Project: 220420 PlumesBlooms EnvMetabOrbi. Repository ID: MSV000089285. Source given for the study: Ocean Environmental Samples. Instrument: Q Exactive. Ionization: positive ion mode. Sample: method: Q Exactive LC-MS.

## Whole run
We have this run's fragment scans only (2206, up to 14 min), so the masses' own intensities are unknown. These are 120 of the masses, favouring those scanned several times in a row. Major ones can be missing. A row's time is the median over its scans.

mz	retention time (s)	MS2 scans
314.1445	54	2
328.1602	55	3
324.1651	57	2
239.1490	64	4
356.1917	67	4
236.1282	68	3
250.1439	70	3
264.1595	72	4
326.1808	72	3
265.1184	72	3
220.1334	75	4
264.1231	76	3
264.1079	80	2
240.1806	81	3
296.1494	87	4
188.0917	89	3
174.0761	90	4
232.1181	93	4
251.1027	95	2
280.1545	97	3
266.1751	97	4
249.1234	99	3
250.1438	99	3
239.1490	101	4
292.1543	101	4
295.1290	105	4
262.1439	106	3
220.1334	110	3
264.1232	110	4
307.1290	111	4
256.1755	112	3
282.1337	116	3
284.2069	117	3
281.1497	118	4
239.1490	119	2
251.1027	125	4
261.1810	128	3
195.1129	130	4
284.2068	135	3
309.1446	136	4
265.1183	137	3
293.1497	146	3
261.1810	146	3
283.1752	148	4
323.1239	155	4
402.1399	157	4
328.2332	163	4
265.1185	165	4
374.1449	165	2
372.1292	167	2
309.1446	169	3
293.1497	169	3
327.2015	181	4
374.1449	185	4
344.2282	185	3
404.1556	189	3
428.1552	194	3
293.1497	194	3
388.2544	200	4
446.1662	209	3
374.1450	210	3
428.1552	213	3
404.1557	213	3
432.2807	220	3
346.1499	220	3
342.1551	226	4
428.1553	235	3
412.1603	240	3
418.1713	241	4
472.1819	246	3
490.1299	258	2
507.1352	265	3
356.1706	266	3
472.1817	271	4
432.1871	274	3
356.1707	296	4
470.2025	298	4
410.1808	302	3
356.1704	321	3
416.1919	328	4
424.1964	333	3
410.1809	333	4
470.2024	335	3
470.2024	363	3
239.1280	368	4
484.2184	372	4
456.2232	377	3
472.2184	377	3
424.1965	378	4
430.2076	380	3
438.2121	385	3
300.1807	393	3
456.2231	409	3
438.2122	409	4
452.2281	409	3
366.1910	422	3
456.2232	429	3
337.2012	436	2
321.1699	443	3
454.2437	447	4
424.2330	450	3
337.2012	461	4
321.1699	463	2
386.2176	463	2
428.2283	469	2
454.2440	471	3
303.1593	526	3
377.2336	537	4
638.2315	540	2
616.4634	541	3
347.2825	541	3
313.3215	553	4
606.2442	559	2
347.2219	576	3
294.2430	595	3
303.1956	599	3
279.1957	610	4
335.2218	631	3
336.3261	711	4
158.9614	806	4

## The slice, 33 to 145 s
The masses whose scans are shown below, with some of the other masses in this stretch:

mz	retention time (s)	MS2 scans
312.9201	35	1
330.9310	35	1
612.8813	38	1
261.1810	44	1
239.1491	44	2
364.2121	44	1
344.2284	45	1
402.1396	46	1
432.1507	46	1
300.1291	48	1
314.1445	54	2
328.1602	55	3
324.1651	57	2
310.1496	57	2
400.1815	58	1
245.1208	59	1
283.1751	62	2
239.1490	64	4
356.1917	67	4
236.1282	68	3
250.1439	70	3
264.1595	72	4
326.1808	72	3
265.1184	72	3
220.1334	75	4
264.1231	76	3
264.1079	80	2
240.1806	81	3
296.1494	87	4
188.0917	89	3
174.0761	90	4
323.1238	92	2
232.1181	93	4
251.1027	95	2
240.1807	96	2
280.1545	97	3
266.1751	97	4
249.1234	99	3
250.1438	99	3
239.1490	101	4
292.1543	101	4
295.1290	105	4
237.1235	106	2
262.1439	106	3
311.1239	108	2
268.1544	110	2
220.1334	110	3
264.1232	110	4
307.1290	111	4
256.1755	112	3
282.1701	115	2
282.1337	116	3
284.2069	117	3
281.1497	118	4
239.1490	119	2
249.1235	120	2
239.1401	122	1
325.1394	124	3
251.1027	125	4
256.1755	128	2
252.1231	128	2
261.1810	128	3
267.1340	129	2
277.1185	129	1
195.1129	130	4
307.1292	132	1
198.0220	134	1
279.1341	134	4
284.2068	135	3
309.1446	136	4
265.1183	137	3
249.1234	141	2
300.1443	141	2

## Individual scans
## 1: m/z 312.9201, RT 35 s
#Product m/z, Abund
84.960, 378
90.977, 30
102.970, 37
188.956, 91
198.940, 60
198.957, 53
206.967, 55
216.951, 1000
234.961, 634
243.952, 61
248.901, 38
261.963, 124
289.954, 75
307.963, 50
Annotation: Reads as inorganic or metal-containing ion. Estimated probability 0.80.

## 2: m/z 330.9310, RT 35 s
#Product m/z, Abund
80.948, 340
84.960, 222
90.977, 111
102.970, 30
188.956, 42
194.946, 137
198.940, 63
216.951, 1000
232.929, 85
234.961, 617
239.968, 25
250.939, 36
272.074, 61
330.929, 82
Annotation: Reads as inorganic or metal-containing ion. Estimated probability 0.80.

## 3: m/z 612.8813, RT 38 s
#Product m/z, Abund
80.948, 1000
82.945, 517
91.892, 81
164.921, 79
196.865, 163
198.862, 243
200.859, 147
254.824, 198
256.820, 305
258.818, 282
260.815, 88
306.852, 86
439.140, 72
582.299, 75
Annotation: Reads as inorganic or metal-containing ion. Estimated probability 0.80.

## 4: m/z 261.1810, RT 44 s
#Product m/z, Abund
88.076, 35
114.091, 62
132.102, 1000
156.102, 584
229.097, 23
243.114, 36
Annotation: Composition C12H25N2O4+; not identified further. Estimated probability 0.99.
Peaks: 114.091: C6H12NO+; 132.102: C6H14NO2+; 156.102: C8H14NO2+

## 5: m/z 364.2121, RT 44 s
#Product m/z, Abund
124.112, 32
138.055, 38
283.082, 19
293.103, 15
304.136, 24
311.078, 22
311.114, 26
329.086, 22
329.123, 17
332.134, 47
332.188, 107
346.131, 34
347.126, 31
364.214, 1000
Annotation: Fragments with one fitting formula: 138.055 C7H8NO2+, 124.112 C8H14N+.

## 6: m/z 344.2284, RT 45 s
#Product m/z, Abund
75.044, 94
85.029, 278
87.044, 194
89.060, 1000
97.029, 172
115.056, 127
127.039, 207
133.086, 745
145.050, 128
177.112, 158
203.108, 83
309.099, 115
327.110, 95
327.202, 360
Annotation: [M+NH4]+ of C14H30O8; best candidate, uncertain: heptaethylene glycol, OCCOCCOCCOCCOCCOCCOCCO. Estimated probability 0.62.
Peaks: 75.044: C3H7O2+; 85.029: C4H5O2+; 87.044: C4H7O2+; 89.060: C4H9O2+; 97.029: C5H5O2+; 127.039: C6H7O3+; 133.086: C6H13O3+; 145.050: C6H9O4+; 177.112: C8H17O4+; 327.202: C14H31O8+
Ranked candidates for C14H30O8 [M+NH4]+: 0.62 heptaethylene glycol, OCCOCCOCCOCCOCCOCCOCCO; 0.38 other

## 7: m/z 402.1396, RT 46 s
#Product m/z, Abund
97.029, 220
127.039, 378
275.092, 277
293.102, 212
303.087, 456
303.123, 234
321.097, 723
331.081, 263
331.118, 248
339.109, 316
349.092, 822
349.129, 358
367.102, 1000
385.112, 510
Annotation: Ion C17H24NO10+, likely [M+NH4]+ of C17H20O10; structure open. Estimated probability 0.98.
Peaks: 97.029: C5H5O2+; 127.039: C6H7O3+; 275.092: C15H15O5+; 293.102: C15H17O6+; 303.087: C16H15O6+; 321.097: C16H17O7+; 331.081: C17H15O7+; 349.092: C17H17O8+; 367.102: C17H19O9+

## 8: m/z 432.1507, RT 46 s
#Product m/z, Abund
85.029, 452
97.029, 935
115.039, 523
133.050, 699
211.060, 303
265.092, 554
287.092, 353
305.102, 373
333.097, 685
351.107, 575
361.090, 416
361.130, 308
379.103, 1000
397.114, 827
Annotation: Composition C18H26NO11+; not identified further. Estimated probability 0.91.
Peaks: 85.029: C4H5O2+; 97.029: C5H5O2+; 115.039: C5H7O3+; 133.050: C5H9O4+; 211.060: C10H11O5+; 265.092: C10H17O8+; 287.092: C16H15O5+; 305.102: C16H17O6+; 333.097: C17H17O7+; 351.107: C17H19O8+; 379.103: C18H19O9+; 397.114: C18H21O10+

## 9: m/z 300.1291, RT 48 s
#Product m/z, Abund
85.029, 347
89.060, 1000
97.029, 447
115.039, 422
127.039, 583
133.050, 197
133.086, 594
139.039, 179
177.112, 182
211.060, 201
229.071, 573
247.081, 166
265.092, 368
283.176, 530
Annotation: Neutral losses: H2O + NH3 to 265.092. Fragments with one fitting formula: 133.086 C6H13O3+, 133.050 C5H9O4+, 97.029 C5H5O2+, 89.060 C4H9O2+, 85.029 C4H5O2+.

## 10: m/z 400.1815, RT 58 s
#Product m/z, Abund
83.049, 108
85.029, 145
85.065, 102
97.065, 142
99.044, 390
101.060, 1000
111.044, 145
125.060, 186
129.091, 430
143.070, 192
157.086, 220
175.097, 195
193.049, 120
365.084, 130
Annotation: Best ion formula, uncertain: C15H30NO11+. Another ion of the same compound would help confirm this. Estimated probability 0.70.
Peaks: 83.049: C5H7O+; 85.029: C4H5O2+; 85.065: C5H9O+; 97.065: C6H9O+; 99.044: C5H7O2+; 101.060: C5H9O2+; 111.044: C6H7O2+; 125.060: C7H9O2+; 129.091: C7H13O2+; 143.070: C7H11O3+; 157.086: C8H13O3+; 175.097: C8H15O4+; 193.049: C10H9O4+

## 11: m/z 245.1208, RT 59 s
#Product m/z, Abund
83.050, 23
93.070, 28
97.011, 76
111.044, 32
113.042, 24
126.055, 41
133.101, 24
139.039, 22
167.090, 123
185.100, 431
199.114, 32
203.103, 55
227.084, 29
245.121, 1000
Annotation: Candidate ion formulas, none certain: C12H21O3S+, score 0.91. Under C12H21O3S+: fragment formulas: 185.100 C10H17OS+, 167.090 C10H15S+, 139.039 C7H7O3+, 133.101 C10H13+, 113.042 C6H9S+, 111.044 C6H7O2+, 97.011 C5H5S+, 93.070 C7H9+, 83.050 C5H7O+. Neutral losses: C2H4O2 to 185.100.

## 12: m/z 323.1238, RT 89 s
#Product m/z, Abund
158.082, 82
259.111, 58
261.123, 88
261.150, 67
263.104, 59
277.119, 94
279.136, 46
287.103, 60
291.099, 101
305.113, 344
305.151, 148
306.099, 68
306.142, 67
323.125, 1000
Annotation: Composition C15H19N2O6+; not identified further. This scan alone may not settle the call. Estimated probability 0.97.
Peaks: 158.082: C7H12NO3+; 261.123: C14H17N2O3+; 263.104: C13H15N2O4+; 277.119: C14H17N2O4+; 287.103: C15H15N2O4+; 291.099: C14H15N2O5+; 305.113: C15H17N2O5+; 323.125: C15H19N2O6+ (precursor)

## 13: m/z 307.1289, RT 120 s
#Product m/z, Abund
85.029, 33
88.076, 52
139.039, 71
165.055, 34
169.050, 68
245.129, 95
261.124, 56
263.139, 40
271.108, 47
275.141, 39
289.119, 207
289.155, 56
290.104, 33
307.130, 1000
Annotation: Composition C15H19N2O5+; not identified further. This scan alone may not settle the call. Estimated probability 0.98.
Peaks: 85.029: C4H5O2+; 88.076: C4H10NO+; 139.039: C7H7O3+; 165.055: C9H9O3+; 169.050: C8H9O4+; 245.129: C14H17N2O2+; 261.124: C14H17N2O3+; 263.139: C14H19N2O3+; 271.108: C15H15N2O3+; 289.119: C15H17N2O4+; 307.130: C15H19N2O5+ (precursor)

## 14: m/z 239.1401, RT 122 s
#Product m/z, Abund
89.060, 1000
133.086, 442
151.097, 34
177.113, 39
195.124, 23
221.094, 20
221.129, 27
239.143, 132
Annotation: Ion C12H19N2O3+, likely [M+H]+ of C12H18N2O3; structure open. Estimated probability 0.86.
Ranked candidates for C12H18N2O3 [M+H]+: 0.15 Secobarbital, C=CCC1(C(C)CCC)C(O)=NC(=O)N=C1O; 0.85 other

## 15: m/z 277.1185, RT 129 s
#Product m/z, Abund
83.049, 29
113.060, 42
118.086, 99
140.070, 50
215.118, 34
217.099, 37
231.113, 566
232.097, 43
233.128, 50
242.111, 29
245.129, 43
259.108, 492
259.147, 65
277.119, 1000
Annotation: Composition C14H17N2O4+; not identified further. Estimated probability 1.00.
Peaks: 83.049: C5H7O+; 113.060: C6H9O2+; 118.086: C5H12NO2+; 140.070: C7H10NO2+; 215.118: C13H15N2O+; 231.113: C13H15N2O2+; 232.097: C13H14NO3+; 259.108: C14H15N2O3+; 277.119: C14H17N2O4+ (precursor)

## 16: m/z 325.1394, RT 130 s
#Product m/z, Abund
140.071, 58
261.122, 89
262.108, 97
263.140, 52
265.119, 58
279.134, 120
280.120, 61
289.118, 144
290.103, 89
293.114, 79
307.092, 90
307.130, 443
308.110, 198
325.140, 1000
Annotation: Composition C15H21N2O6+; not identified further. Estimated probability 0.99.
Peaks: 140.071: C7H10NO2+; 262.108: C14H16NO4+; 263.140: C14H19N2O3+; 265.119: C13H17N2O4+; 279.134: C14H19N2O4+; 289.118: C15H17N2O4+; 290.103: C15H16NO5+; 293.114: C14H17N2O5+; 307.130: C15H19N2O5+; 325.140: C15H21N2O6+ (precursor)

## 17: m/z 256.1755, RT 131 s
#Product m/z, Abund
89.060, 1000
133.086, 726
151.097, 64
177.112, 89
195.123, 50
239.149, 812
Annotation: pentaethylene glycol, OCCOCCOCCOCCOCCO; C10H22O6, [M+NH4]+. No standard was run. Estimated probability 0.91. Class: Organooxygen compounds.
Peaks: 89.060: C4H9O2+; 133.086: C6H13O3+; 151.097: C6H15O4+; 177.112: C8H17O4+; 195.123: C8H19O5+; 239.149: C10H23O6+
Ranked candidates for C10H22O6 [M+NH4]+: 0.91 pentaethylene glycol, OCCOCCOCCOCCOCCO; 0.09 other

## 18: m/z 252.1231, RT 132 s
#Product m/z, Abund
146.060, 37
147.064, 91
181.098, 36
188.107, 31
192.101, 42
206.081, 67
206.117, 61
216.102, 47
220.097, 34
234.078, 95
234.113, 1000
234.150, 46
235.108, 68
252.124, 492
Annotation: Ion C13H18NO4+, likely [M+H]+ of C13H17NO4; structure open. Estimated probability 0.88.
Peaks: 192.101: C11H14NO2+; 206.081: C11H12NO3+; 206.117: C12H16NO2+; 216.102: C13H14NO2+; 234.113: C13H16NO3+; 252.124: C13H18NO4+ (precursor)

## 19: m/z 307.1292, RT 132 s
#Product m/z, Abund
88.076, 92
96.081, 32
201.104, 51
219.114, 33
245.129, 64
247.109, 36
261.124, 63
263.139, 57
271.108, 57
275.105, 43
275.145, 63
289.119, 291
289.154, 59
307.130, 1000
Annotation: Composition C15H19N2O5+; not identified further. Estimated probability 1.00.
Peaks: 88.076: C4H10NO+; 96.081: C6H10N+; 219.114: C12H15N2O2+; 245.129: C14H17N2O2+; 261.124: C14H17N2O3+; 263.139: C14H19N2O3+; 271.108: C15H15N2O3+; 289.119: C15H17N2O4+; 307.130: C15H19N2O5+ (precursor)

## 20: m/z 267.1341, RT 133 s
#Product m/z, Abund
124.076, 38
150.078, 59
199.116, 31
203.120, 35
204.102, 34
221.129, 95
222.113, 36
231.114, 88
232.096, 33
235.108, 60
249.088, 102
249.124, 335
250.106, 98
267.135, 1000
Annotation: Composition C13H19N2O4+; not identified further. Estimated probability 0.95.
Peaks: 124.076: C7H10NO+; 204.102: C12H14NO2+; 221.129: C12H17N2O2+; 222.113: C12H16NO3+; 231.114: C13H15N2O2+; 232.096: C13H14NO3+; 235.108: C12H15N2O3+; 249.124: C13H17N2O3+; 267.135: C13H19N2O4+ (precursor)

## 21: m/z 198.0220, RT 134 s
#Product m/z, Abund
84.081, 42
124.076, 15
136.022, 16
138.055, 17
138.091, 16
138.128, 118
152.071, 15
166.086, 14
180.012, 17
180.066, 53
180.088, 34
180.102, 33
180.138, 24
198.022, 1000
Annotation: Neutral losses: H2O to 180.012. Fragments with one fitting formula: 138.055 C7H8NO2+.

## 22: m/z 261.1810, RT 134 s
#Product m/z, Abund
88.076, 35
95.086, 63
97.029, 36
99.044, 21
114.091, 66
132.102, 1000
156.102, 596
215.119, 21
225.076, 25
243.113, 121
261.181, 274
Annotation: Composition C12H25N2O4+; not identified further. Estimated probability 0.99.
Peaks: 95.086: C7H11+; 114.091: C6H12NO+; 132.102: C6H14NO2+; 156.102: C8H14NO2+; 261.181: C12H25N2O4+ (precursor)

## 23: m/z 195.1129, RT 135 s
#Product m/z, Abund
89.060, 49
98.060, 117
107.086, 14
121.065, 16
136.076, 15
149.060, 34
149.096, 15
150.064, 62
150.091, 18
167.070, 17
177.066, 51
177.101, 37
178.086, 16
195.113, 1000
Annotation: Composition C10H15N2O2+; not identified further. Estimated probability 0.91.
Peaks: 98.060: C5H8NO+; 107.086: C8H11+; 121.065: C8H9O+; 136.076: C8H10NO+; 149.060: C9H9O2+; 150.091: C9H12NO+; 178.086: C10H12NO2+; 195.113: C10H15N2O2+ (precursor)

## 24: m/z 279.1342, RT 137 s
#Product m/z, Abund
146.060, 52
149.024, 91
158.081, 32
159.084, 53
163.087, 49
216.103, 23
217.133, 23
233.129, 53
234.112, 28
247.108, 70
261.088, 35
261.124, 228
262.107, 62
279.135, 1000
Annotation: Composition C14H19N2O4+; not identified further. Estimated probability 0.95.
Peaks: 146.060: C9H8NO+; 149.024: C8H5O3+; 158.081: C7H12NO3+; 163.087: C9H11N2O+; 216.103: C13H14NO2+; 217.133: C13H17N2O+; 233.129: C13H17N2O2+; 234.112: C13H16NO3+; 247.108: C13H15N2O3+; 261.124: C14H17N2O3+; 262.107: C14H16NO4+; 279.135: C14H19N2O4+ (precursor)

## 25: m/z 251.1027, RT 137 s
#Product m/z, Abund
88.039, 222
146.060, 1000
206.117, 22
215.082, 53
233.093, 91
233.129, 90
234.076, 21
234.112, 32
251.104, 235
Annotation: Ion C12H15N2O4+, likely [M+H]+ of C12H14N2O4; structure open. Estimated probability 0.79.
Peaks: 88.039: C3H6NO2+; 146.060: C9H8NO+; 215.082: C12H11N2O2+; 233.093: C12H13N2O3+; 251.104: C12H15N2O4+ (precursor)
Ranked candidates for C12H14N2O4 [M+H]+: 0.10 COC(=O)C(N)CC1(O)C(=O)Nc2ccccc21 (in silico); 0.90 other

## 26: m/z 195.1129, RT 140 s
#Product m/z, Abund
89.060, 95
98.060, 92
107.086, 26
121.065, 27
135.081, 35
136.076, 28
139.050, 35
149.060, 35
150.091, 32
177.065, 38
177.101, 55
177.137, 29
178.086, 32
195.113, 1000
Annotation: Composition C10H15N2O2+; not identified further. Estimated probability 0.97.
Peaks: 98.060: C5H8NO+; 107.086: C8H11+; 121.065: C8H9O+; 135.081: C9H11O+; 136.076: C8H10NO+; 139.050: C6H7N2O2+; 149.060: C9H9O2+; 150.091: C9H12NO+; 178.086: C10H12NO2+; 195.113: C10H15N2O2+ (precursor)

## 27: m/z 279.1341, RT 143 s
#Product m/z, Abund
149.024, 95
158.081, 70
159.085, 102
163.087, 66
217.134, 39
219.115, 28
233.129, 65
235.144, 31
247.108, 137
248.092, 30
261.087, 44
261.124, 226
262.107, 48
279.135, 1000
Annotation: Composition C14H19N2O4+; not identified further. Estimated probability 0.95.
Peaks: 149.024: C8H5O3+; 158.081: C7H12NO3+; 163.087: C9H11N2O+; 217.134: C13H17N2O+; 233.129: C13H17N2O2+; 235.144: C13H19N2O2+; 247.108: C13H15N2O3+; 248.092: C13H14NO4+; 261.124: C14H17N2O3+; 262.107: C14H16NO4+; 279.135: C14H19N2O4+ (precursor)

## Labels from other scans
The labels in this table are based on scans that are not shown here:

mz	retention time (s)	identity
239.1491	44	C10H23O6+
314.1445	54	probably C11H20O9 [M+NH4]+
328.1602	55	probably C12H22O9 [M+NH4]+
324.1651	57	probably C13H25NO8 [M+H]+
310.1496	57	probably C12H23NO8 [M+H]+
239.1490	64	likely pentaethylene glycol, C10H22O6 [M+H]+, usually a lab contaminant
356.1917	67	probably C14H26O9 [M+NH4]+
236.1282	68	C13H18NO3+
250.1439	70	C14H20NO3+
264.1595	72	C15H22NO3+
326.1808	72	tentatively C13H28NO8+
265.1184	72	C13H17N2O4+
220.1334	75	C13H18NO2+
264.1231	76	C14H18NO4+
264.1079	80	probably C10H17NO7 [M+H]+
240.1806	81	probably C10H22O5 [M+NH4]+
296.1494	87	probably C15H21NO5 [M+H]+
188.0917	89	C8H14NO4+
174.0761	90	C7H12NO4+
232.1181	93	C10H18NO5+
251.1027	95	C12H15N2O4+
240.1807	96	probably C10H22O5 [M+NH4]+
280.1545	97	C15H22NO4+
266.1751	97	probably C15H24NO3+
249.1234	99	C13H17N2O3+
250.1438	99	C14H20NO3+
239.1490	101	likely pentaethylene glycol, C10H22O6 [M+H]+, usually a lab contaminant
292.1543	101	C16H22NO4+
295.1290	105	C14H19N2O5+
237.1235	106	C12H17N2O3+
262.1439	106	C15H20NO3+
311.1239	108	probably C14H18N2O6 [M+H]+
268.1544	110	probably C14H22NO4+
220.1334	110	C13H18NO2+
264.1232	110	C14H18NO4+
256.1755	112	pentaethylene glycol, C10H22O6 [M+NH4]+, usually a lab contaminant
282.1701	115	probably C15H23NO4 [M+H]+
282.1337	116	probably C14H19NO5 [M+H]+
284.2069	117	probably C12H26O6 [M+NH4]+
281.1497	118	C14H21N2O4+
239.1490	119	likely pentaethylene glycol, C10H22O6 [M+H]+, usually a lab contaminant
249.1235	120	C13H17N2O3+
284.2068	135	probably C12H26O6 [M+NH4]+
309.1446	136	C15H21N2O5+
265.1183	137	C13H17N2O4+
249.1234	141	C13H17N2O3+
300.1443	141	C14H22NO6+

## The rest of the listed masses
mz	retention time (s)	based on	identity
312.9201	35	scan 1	probably an inorganic or metal-containing ion
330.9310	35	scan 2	probably an inorganic or metal-containing ion
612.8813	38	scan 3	probably an inorganic or metal-containing ion
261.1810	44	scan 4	C12H25N2O4+
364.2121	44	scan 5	not assigned
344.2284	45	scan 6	tentatively heptaethylene glycol, C14H30O8 [M+NH4]+, usually a lab contaminant
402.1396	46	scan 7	probably C17H20O10 [M+NH4]+
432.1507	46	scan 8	C18H26NO11+
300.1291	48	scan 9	not assigned
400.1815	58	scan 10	tentatively C15H30NO11+
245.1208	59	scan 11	not assigned
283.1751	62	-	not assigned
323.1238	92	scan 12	probably C15H19N2O6+
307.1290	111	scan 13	probably C15H19N2O5+
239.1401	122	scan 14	probably C12H18N2O3 [M+H]+
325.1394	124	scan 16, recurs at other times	C15H21N2O6+ (perhaps background, or a peak's tail)
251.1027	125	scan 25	probably C12H14N2O4 [M+H]+
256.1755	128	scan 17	pentaethylene glycol, C10H22O6 [M+NH4]+, usually a lab contaminant
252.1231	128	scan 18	probably C13H17NO4 [M+H]+
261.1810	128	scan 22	C12H25N2O4+
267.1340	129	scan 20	C13H19N2O4+
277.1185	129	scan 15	C14H17N2O4+
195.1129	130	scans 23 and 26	C10H15N2O2+
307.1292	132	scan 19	C15H19N2O5+
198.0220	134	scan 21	not assigned
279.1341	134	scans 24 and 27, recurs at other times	C14H19N2O4+ (perhaps background, or a peak's tail)